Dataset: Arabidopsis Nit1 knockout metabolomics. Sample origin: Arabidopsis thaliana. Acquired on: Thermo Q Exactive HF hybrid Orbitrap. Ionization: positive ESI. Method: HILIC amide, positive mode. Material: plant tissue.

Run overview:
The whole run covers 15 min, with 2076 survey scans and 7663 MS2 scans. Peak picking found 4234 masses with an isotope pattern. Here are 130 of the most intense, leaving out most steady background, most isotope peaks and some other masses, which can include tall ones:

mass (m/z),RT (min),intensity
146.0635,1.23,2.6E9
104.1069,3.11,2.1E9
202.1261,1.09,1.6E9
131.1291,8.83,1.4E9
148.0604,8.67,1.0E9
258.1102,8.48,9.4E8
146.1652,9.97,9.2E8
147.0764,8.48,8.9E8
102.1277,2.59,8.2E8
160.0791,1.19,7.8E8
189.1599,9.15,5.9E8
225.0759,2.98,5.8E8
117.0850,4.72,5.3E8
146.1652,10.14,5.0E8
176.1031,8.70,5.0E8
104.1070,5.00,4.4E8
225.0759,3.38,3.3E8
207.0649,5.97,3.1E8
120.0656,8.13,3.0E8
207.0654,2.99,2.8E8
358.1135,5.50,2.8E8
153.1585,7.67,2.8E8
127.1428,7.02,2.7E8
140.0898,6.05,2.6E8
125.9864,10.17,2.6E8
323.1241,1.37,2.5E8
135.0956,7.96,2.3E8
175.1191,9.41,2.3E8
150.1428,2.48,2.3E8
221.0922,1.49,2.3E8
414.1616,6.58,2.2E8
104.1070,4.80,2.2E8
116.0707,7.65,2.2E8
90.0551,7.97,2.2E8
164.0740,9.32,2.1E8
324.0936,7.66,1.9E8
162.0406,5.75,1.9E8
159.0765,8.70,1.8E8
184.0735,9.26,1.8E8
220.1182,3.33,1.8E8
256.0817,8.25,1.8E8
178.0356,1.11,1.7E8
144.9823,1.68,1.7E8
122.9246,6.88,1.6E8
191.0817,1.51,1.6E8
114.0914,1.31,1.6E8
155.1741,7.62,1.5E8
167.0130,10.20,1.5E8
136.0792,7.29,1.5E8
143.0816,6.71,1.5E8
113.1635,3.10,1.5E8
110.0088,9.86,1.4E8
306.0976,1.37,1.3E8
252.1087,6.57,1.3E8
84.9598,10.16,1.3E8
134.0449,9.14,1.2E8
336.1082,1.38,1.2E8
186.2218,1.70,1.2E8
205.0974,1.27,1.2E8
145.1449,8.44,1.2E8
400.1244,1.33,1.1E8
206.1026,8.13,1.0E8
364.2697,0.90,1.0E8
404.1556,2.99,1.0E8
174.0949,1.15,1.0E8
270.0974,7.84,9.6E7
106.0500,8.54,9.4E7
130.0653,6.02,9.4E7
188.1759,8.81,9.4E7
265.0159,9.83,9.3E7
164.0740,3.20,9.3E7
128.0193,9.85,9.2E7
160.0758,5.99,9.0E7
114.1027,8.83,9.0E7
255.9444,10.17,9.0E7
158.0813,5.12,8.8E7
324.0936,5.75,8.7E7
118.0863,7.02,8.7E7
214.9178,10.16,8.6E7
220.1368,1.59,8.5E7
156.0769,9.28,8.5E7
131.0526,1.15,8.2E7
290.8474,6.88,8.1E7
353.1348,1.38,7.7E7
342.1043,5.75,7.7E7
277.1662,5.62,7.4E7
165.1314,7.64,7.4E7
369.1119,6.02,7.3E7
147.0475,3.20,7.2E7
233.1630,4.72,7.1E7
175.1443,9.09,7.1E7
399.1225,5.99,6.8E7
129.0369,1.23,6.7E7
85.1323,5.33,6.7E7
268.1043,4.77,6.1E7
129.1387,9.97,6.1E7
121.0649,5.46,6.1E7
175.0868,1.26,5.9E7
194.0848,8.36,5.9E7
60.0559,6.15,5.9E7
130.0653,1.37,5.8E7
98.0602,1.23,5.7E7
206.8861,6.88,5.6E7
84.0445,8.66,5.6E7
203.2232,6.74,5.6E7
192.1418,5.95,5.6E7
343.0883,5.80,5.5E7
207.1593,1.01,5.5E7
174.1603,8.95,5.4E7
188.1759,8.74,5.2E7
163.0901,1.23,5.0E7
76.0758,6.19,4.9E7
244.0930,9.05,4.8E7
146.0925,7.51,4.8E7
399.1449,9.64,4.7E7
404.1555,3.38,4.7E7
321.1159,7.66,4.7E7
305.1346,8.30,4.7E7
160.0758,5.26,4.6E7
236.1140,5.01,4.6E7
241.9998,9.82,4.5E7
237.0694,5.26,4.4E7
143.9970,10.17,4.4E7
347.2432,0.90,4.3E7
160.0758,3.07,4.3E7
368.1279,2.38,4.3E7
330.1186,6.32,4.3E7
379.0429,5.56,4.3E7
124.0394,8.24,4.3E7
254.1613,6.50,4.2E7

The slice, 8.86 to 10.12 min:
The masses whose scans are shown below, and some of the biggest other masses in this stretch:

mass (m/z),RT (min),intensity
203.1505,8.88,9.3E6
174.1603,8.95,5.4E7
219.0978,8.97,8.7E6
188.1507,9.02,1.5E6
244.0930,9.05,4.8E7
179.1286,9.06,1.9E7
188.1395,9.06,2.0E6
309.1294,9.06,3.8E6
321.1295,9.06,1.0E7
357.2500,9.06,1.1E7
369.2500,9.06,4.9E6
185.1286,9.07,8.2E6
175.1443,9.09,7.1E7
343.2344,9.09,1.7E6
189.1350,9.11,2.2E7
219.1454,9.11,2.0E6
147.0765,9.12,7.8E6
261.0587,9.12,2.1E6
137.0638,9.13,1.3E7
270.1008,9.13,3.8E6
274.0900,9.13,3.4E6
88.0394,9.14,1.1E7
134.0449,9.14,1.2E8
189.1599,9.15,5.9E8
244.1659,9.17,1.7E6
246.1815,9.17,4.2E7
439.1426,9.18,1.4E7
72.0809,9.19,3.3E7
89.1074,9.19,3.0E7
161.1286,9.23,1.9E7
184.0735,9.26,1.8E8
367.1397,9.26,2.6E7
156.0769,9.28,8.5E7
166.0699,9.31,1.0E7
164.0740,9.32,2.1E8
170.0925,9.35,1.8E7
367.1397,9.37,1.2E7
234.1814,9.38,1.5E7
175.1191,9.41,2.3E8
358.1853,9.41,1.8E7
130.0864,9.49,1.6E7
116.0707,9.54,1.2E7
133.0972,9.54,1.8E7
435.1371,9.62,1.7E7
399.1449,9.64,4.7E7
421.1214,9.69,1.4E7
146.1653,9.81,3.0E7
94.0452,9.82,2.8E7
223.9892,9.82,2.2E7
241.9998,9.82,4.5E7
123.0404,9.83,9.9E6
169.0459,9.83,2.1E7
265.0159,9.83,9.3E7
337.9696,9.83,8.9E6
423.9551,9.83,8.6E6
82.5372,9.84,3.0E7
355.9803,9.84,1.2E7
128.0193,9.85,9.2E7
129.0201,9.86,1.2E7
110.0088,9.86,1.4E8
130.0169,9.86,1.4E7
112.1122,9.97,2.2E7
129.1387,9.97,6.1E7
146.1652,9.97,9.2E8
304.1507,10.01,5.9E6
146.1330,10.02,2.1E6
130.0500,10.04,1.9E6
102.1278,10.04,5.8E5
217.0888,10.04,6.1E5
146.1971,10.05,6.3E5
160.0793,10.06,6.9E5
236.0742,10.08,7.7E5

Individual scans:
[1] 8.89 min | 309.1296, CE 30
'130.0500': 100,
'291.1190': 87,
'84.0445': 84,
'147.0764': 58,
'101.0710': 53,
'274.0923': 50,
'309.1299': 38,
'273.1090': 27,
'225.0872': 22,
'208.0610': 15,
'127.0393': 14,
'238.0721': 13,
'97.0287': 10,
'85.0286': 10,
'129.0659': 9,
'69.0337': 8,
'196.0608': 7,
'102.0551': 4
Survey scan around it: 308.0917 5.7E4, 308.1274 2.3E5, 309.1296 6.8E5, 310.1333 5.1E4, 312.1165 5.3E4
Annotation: C11H21N2O8+; most likely C11H20N2O8 as [M+H]+. No structure assigned. (p = 1.00).
Chance of each structure for C11H20N2O8 [M+H]+: 0.20 NC(=O)CCC(N)C(=O)OC(C=O)C(O)C(O)C(O)CO | 0.80 not listed
Annotated peaks: 69.0337: C4H5O+ | 84.0445: C4H6NO+ | 85.0286: C4H5O2+ | 97.0287: C5H5O2+ | 101.0710: C4H9N2O+ | 127.0393: C6H7O3+ loss of C5H14N2O5 | 129.0659: C5H9N2O2+ loss of C6H12O6 | 130.0500: C5H8NO3+ loss of C6H13NO5 | 147.0764: C5H11N2O3+ loss of C6H10O5 | 196.0608: C9H10NO4+ | 208.0610: C10H10NO4+ | 225.0872: C10H13N2O4+ | 238.0721: C11H12NO5+ | 273.1090: C11H17N2O6+ loss of 2 H2O | 274.0923: C11H16NO7+ loss of H2O + NH3 | 291.1190: C11H19N2O7+ loss of H2O | 309.1299: C11H21N2O8+ (precursor)

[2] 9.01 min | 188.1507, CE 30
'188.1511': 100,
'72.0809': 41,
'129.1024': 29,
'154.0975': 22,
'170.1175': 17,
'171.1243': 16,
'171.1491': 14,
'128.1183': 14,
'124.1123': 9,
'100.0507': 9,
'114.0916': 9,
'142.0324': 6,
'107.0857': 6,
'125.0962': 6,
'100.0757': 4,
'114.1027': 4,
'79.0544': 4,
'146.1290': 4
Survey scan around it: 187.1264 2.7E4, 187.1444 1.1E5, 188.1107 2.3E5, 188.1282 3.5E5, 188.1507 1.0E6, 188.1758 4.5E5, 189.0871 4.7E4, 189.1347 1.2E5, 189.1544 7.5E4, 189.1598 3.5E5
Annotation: C7H18N5O+; most likely C7H17N5O as [M+H]+. No structure assigned. (p = 0.99). Likely class: Carboxylic acids and derivatives.
Chance of each structure for C7H17N5O [M+H]+: 0.07 N=C(N)NCCCCNC(=O)CN (in silico) | 0.05 N=C(N)NCC(=O)NCCCCN (in silico) | 0.88 not listed
Annotated peaks: 72.0809: C4H10N+ loss of C3H8N4O | 100.0507: C3H6N3O+ loss of C4H12N2 | 100.0757: C5H10NO+ loss of C2H8N4 | 114.1027: C5H12N3+ loss of C2H6N2O | 128.1183: C6H14N3+ loss of CH4N2O | 129.1024: C6H13N2O+ loss of CH5N3 | 146.1290: C6H16N3O+ loss of CH2N2 | 171.1243: C7H15N4O+ loss of NH3 | 188.1511: C7H18N5O+ (precursor)

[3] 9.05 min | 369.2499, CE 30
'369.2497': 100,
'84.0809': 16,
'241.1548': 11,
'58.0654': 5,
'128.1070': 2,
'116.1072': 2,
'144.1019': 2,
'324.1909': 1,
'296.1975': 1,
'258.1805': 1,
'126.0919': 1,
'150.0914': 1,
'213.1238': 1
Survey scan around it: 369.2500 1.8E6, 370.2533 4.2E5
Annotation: Best ion formula, uncertain: C18H33N4O4+. (p = 0.81).
Annotated peaks: 58.0654: C3H8N+ | 84.0809: C5H10N+ | 116.1072: C6H14NO+ | 126.0919: C7H12NO+ | 128.1070: C7H14NO+ | 144.1019: C7H14NO2+ | 150.0914: C9H12NO+ | 213.1238: C10H17N2O3+ loss of C8H16N2O | 241.1548: C12H21N2O3+ loss of C6H12N2O | 258.1805: C12H24N3O3+ loss of C6H9NO | 296.1975: C15H26N3O3+ loss of C3H7NO | 369.2497: C18H33N4O4+ (precursor)

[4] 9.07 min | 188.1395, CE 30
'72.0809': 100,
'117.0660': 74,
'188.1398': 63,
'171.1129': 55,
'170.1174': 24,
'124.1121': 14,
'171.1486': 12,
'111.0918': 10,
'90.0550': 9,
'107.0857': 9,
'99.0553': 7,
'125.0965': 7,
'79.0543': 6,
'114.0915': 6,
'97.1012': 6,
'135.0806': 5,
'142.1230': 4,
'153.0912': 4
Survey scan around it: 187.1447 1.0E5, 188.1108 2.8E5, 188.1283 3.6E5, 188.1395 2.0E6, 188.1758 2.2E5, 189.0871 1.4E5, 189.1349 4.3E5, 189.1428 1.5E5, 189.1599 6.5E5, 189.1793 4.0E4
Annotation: C8H18N3O2+; most likely C8H17N3O2 as [M+H]+. No structure assigned. (p = 0.90). Likely class: Carboxylic acids and derivatives.
Annotated peaks: 72.0809: C4H10N+ loss of C4H8N2O2 | 79.0543: C6H7+ | 90.0550: C3H8NO2+ loss of C5H10N2 | 97.1012: C7H13+ loss of CH5N3O2 | 99.0553: C4H7N2O+ loss of C4H11NO | 111.0918: C6H11N2+ loss of C2H7NO2 | 114.0915: C6H12NO+ loss of C2H6N2O | 117.0660: C4H9N2O2+ loss of C4H9N | 171.1129: C8H15N2O2+ loss of NH3 | 188.1398: C8H18N3O2+ (precursor)

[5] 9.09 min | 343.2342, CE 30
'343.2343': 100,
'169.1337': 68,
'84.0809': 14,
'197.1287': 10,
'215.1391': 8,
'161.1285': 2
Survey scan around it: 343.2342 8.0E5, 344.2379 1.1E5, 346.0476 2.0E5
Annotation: C16H31N4O4+; most likely C16H30N4O4 as [M+H]+. No structure assigned. (p = 0.76).
Annotated peaks: 84.0809: C5H10N+ | 169.1337: C9H17N2O+ loss of C7H14N2O3 | 197.1287: C10H17N2O2+ loss of C6H14N2O2 | 215.1391: C10H19N2O3+ loss of C6H12N2O | 343.2343: C16H31N4O4+ (precursor)

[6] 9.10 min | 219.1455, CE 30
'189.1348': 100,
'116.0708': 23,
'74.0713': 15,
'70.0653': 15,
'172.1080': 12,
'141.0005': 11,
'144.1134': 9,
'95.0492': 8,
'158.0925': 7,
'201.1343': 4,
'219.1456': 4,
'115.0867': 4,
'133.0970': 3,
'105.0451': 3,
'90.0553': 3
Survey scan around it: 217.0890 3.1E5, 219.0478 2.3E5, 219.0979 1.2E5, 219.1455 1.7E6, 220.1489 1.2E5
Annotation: C8H19N4O3+; most likely C8H18N4O3 as [M+H]+. No structure assigned. (p = 0.99).
Annotated peaks: 70.0653: C4H8N+ loss of C4H11N3O3 | 95.0492: C6H7O+ | 116.0708: C5H10NO2+ loss of C3H9N3O | 144.1134: C6H14N3O+ loss of C2H5NO2 | 158.0925: C6H12N3O2+ loss of C2H7NO | 172.1080: C7H14N3O2+ loss of CH5NO | 189.1348: C7H17N4O2+ loss of CH2O | 201.1343: C8H17N4O2+ loss of H2O | 219.1456: C8H19N4O3+ (precursor)

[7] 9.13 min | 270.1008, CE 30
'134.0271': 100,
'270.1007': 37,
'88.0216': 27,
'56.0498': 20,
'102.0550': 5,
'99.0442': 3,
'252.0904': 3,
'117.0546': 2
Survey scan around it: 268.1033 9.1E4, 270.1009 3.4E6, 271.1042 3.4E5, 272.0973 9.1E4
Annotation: C9H20NO6S+; most likely C9H19NO6S as [M+H]+. No structure assigned. (p = 0.99).
Chance of each structure for C9H19NO6S [M+H]+: 0.18 NC(CCSCC(O)C(O)C(O)CO)C(=O)O (in silico) | 0.82 not listed
Annotated peaks: 56.0498: C3H6N+ | 88.0216: C3H6NS+ loss of C6H14O6 | 102.0550: C4H8NO2+ loss of C5H12O4S | 134.0271: C4H8NO2S+ loss of C5H12O4 | 270.1007: C9H20NO6S+ (precursor)

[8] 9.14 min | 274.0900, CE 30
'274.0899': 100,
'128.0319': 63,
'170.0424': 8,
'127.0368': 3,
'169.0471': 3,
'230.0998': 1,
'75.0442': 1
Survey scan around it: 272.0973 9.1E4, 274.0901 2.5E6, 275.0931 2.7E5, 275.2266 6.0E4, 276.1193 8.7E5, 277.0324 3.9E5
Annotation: C9H17NNaO7+; most likely C9H17NO7 as [M+Na]+. No structure assigned. (p = 0.98).
Chance of each structure for C9H17NO7 [M+Na]+: 0.28 CC1OC(OCC(N)C(=O)O)C(O)C(O)C1O | 0.11 CC1OC(NC(CO)C(=O)O)C(O)C(O)C1O | 0.61 not listed
Annotated peaks: 127.0368: C4H8NaO3+ loss of C5H9NO4 | 128.0319: C3H7NNaO3+ loss of C6H10O4 | 169.0471: C6H10NaO4+ loss of C3H7NO3 | 170.0424: C5H9NNaO4+ loss of C4H8O3 | 274.0899: C9H17NNaO7+ (precursor)

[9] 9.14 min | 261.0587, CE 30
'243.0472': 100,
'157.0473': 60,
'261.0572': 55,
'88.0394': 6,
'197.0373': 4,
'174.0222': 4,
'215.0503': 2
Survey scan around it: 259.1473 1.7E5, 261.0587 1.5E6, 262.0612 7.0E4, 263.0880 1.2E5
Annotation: C8H14NaO8+; most likely C8H14O8 as [M+Na]+. No structure assigned. (p = 0.99).
Chance of each structure for C8H14O8 [M+Na]+: 0.29 3-Deoxy-manno-oct-2-ulosonic acid, O=C(O)C1(O)CC(O)C(O)C(C(O)CO)O1 | 0.04 O=C(O)C1(O)CC(O)C(C(O)C(O)CO)O1 | 0.03 CC(O)C(O)C(O)C(O)C(O)C(=O)C(=O)O (in silico) | 0.64 not listed
Annotated peaks: 157.0473: C5H10NaO4+ loss of C3H4O4 | 243.0472: C8H12NaO7+ loss of H2O | 261.0572: C8H14NaO8+ (precursor)

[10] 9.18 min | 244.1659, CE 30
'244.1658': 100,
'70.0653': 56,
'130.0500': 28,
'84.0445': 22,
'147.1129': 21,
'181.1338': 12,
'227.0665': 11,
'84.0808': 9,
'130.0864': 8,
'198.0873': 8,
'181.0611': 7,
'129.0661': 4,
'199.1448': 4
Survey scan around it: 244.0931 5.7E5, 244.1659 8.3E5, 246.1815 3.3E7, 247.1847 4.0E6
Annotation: C11H22N3O3+; most likely C11H21N3O3 as [M+H]+. No structure assigned. (p = 0.82). Likely class: Carboxylic acids and derivatives.
Chance of each structure for C11H21N3O3 [M+H]+: 0.35 prolyllysine, NCCCCC(NC(=O)C1CCCN1)C(=O)O | 0.11 N6-Prolyl-Lysine, NC(CCCCNC(=O)C1CCCN1)C(=O)O | 0.54 not listed
Annotated peaks: 70.0653: C4H8N+ loss of C7H14N2O3 | 84.0445: C4H6NO+ loss of C7H16N2O2 | 84.0808: C5H10N+ loss of C6H12N2O3 | 129.0661: C5H9N2O2+ loss of C6H13NO | 130.0500: C5H8NO3+ loss of C6H14N2 | 130.0864: C6H12NO2+ loss of C5H10N2O | 147.1129: C6H15N2O2+ loss of C5H7NO | 181.1338: C10H17N2O+ loss of CH5NO2 | 199.1448: C10H19N2O2+ loss of CH3NO | 244.1658: C11H22N3O3+ (precursor)

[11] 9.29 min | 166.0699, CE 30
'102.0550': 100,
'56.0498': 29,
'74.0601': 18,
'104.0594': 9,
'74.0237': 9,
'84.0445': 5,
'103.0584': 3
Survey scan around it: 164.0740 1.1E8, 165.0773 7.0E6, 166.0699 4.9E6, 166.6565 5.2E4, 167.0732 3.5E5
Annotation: Fragments with one fitting formula: 102.0550 C4H8NO2+, 74.0601 C3H8NO+, 74.0237 C2H4NO2+, 56.0498 C3H6N+.

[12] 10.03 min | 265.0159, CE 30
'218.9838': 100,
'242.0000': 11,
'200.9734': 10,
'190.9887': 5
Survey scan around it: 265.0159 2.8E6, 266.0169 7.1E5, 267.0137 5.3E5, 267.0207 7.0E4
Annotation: Likely metal adduct ion. (p = 0.66)

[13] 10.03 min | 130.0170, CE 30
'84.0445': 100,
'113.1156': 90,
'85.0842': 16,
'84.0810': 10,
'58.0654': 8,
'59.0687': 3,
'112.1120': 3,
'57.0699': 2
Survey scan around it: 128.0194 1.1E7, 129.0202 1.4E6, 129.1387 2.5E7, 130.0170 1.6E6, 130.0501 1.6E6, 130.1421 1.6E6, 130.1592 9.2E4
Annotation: Unknown. The spectrum may be mixed.

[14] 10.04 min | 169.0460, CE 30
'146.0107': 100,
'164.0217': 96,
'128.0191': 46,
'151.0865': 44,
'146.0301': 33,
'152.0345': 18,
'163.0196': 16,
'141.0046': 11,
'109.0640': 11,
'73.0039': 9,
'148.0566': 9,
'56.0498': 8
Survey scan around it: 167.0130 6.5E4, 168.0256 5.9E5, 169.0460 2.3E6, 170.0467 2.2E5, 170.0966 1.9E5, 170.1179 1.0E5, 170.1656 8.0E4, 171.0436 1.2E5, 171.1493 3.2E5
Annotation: Likely magnesium adduct ion: MgC5H9N2O3+. A better scan would help confirm this. (p = 0.91)

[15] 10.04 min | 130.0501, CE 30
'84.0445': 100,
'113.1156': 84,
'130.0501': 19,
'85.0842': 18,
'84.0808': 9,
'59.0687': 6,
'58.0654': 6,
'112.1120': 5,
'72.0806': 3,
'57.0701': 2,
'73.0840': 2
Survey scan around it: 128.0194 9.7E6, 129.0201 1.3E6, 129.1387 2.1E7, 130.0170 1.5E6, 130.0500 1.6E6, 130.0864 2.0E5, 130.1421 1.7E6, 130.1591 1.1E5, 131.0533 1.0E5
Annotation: Composition C5H8NO3+; not identified further. The spectrum may be mixed.

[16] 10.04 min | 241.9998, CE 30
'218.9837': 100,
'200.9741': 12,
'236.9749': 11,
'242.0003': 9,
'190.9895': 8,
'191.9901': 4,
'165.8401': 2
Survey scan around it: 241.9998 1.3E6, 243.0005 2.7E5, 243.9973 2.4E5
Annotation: Likely inorganic or metal-containing ion. (p = 0.80)

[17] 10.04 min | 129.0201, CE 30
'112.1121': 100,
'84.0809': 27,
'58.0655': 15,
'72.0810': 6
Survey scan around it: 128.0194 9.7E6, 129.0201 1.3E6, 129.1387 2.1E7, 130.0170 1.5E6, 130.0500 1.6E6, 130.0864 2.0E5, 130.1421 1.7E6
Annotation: No annotation. The spectrum may be mixed.

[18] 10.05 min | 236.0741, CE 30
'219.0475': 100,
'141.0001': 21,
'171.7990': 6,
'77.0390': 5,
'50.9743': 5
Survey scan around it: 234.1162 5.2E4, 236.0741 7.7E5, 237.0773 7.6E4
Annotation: Best ion formula, uncertain: C12H14NO2S+. (p = 0.76).
Annotated peaks: 77.0390: C6H5+ loss of C6H9NO2S | 141.0001: C6H5O2S+ loss of C6H9N | 219.0475: C12H11O2S+ loss of NH3

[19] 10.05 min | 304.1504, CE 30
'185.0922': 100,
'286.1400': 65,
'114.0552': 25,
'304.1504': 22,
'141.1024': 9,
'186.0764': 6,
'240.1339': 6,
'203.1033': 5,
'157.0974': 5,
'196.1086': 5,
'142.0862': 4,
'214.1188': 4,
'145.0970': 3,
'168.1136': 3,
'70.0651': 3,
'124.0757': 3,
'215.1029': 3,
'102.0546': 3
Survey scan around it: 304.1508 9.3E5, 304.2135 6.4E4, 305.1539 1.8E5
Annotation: Likely Nicotianamine, NC(CCNC(CCN1CCC1C(=O)O)C(=O)O)C(=O)O (C12H21N3O6, [M+H]+). (p = 0.76). Likely class: Carboxylic acids and derivatives.
Chance of each structure for C12H21N3O6 [M+H]+: 0.76 Nicotianamine, NC(CCNC(CCN1CCC1C(=O)O)C(=O)O)C(=O)O | 0.24 not listed
Annotated peaks: 114.0552: C5H8NO2+ (*CN1CCC1C(=O)O) | 141.1024: C7H13N2O+ loss of C5H9NO5 | 157.0974: C7H13N2O2+ loss of C5H9NO4 | 185.0922: C8H13N2O3+ loss of C4H9NO3 | 186.0764: C8H12NO4+ (*C(CCN1CCC1C(=O)O)C(=O)O) | 196.1086: C9H14N3O2+ loss of C3H8O4 | 203.1033: C8H15N2O4+ loss of C4H7NO2 | 240.1339: C11H18N3O3+ loss of CH2O2 + H2O | 286.1400: C12H20N3O5+ loss of H2O | 304.1504: C12H22N3O6+ (precursor)

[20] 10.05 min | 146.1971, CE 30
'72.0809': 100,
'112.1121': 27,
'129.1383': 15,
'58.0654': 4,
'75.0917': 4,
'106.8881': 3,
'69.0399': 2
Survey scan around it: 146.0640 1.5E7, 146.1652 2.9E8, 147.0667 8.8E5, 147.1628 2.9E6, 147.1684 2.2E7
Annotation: No confident match or formula. The spectrum may be mixed.

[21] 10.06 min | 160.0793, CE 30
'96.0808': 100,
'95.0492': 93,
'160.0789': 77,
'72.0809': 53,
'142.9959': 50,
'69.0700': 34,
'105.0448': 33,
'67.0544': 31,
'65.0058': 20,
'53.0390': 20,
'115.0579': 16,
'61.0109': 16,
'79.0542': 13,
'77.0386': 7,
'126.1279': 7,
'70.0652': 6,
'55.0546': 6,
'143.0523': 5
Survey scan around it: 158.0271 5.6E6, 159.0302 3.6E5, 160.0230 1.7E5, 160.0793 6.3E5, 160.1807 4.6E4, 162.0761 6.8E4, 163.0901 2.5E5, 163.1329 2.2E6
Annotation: Tentatively 6-methylsulfinylhexanenitrile, C[S+]([O-])CCCCCC#N (C7H13NOS, [M+H]+). (p = 0.51).
Chance of each structure for C7H13NOS [M+H]+: 0.51 6-methylsulfinylhexanenitrile, C[S+]([O-])CCCCCC#N | 0.07 6-(methylthio)hexanenitrile oxide, CSCCCCCC#[N+][O-] | 0.42 not listed
Annotated peaks: 53.0390: C4H5+ loss of C3H9NOS | 55.0546: C4H7+ loss of C3H7NOS | 61.0109: C2H5S+ loss of C5H9NO | 65.0058: CH5OS+ loss of C6H9N | 67.0544: C5H7+ loss of C2H7NOS | 69.0700: C5H9+ loss of C2H5NOS | 70.0652: C4H8N+ loss of C3H6OS | 72.0809: C4H10N+ loss of C3H4OS | 77.0386: C6H5+ | 79.0542: C6H7+ | 95.0492: C6H7O+ | 96.0808: C6H10N+ loss of CH4OS | 115.0579: C6H11S+ loss of CH3NO | 143.0523: C7H11OS+ loss of NH3 | 160.0789: C7H14NOS+ (precursor)

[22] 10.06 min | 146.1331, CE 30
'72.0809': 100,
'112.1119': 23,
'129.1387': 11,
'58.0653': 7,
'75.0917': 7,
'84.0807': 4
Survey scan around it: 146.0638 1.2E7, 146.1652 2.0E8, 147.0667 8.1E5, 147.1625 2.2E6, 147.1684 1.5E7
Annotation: Unknown. The spectrum may be mixed.

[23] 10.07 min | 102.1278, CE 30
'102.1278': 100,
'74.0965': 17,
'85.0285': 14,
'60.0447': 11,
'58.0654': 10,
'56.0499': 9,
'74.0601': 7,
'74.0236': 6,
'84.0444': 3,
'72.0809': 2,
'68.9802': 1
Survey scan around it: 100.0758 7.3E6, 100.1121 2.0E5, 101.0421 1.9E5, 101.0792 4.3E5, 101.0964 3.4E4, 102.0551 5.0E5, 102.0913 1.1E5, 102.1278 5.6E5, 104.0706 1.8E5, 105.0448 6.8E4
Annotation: Tentatively Triethylamine, CCN(CC)CC (C6H15N, [M+H]+). The spectrum may be mixed.

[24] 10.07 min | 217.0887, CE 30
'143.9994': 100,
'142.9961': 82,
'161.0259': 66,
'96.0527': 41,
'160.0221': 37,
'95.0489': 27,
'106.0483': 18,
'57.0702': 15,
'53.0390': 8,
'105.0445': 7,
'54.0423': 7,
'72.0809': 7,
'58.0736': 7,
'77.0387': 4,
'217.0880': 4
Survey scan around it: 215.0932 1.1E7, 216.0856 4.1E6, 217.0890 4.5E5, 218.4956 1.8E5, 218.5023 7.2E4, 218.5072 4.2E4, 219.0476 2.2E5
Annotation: Likely magnesium adduct ion: MgC4H16N3O4Na+. (p = 0.55)

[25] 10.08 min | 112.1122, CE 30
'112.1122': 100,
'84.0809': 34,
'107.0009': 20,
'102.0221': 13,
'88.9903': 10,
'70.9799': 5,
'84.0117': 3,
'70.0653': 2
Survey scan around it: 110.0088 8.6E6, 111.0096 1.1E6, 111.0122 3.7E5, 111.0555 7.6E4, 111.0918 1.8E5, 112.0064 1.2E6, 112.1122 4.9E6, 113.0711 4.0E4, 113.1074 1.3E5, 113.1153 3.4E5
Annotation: Composition C7H14N+; not identified further. A better scan would help confirm this.

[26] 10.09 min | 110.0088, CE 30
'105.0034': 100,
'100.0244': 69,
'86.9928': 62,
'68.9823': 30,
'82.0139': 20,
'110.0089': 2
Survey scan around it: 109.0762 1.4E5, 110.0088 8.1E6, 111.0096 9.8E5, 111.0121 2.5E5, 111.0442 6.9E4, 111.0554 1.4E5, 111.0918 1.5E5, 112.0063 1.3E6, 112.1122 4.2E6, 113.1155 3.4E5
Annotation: Likely magnesium adduct ion: MgC3H4NO2+. (p = 0.96)

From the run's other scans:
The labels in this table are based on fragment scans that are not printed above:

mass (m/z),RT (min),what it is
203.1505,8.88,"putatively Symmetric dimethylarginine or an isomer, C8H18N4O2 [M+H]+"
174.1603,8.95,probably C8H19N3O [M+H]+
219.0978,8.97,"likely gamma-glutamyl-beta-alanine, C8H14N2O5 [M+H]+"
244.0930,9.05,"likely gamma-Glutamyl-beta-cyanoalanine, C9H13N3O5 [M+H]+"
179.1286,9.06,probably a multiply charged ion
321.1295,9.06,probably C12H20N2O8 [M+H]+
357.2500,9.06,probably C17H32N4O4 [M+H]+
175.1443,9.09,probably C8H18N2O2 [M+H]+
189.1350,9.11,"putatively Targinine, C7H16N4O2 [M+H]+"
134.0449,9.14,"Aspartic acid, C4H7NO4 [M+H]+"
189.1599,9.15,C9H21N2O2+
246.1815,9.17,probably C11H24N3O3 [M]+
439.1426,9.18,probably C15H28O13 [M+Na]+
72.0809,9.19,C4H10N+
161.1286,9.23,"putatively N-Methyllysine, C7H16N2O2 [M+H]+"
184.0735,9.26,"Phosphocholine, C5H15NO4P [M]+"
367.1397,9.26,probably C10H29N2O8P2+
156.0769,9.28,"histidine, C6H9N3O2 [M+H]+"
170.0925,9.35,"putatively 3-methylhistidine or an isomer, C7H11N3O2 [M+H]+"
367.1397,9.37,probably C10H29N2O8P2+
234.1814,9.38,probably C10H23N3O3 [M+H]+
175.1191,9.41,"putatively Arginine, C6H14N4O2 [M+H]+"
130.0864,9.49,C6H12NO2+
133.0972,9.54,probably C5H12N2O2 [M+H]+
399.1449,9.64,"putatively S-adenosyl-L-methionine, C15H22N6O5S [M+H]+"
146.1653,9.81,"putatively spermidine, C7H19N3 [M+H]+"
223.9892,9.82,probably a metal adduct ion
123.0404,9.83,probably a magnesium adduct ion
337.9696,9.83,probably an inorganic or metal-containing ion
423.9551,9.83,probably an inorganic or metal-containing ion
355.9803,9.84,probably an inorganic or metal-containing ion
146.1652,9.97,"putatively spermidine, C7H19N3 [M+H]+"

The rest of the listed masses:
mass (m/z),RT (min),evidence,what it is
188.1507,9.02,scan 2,probably C7H17N5O [M+H]+
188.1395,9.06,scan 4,probably C8H17N3O2 [M+H]+
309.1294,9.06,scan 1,probably C11H20N2O8 [M+H]+
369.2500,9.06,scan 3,tentatively C18H33N4O4+
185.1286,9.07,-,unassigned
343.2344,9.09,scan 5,probably C16H30N4O4 [M+H]+
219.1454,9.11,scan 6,probably C8H18N4O3 [M+H]+
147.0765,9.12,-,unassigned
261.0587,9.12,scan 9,probably C8H14O8 [M+Na]+
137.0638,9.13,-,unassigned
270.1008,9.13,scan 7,probably C9H19NO6S [M+H]+
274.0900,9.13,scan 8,probably C9H17NO7 [M+Na]+
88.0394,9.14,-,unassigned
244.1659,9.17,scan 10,probably C11H21N3O3 [M+H]+
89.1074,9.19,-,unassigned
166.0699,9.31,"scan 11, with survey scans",probably an isotope peak of 164.0740
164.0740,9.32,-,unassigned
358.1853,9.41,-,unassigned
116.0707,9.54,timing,probably [M+H-NH3]+ of the molecule that gives 133.0972 (C5H12N2O2)
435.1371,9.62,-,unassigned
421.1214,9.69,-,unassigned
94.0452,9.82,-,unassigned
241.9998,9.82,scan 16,probably an inorganic or metal-containing ion
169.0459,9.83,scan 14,probably a magnesium adduct ion
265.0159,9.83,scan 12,probably a metal adduct ion
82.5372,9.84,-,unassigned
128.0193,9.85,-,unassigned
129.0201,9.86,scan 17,unassigned
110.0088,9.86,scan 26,probably a magnesium adduct ion
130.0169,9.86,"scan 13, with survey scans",probably an isotope peak of 128.0193
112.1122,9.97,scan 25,probably C7H14N+
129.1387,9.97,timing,probably [M+H-NH3]+ of the molecule that gives 146.1652 (putatively spermidine)
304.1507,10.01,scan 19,"likely Nicotianamine, C12H21N3O6 [M+H]+"
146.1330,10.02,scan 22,unassigned
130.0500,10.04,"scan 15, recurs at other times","probably C5H8NO3+ (the spectrum may be mixed) (perhaps background, or a peak's tail)"
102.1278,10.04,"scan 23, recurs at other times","tentatively Triethylamine, C6H15N [M+H]+ (the spectrum may be mixed), usually a lab contaminant (perhaps background, or a peak's tail)"
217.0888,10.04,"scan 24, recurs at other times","probably a magnesium adduct ion (perhaps background, or a peak's tail)"
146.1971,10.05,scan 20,unassigned
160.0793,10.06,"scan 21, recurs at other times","tentatively 6-methylsulfinylhexanenitrile, C7H13NOS [M+H]+ (perhaps background, or a peak's tail)"
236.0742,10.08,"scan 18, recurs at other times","tentatively C12H14NO2S+ (perhaps background, or a peak's tail)"

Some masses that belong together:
- At 9.54 min, 2 masses probably come from one molecule, C5H12N2O2: 133.0972 [M+H]+ and 116.0707 [M+H-NH3]+.
- At 9.97 min, 2 masses probably come from one molecule, putatively spermidine (C7H19N3): 146.1652 [M+H]+ and 129.1387 [M+H-NH3]+.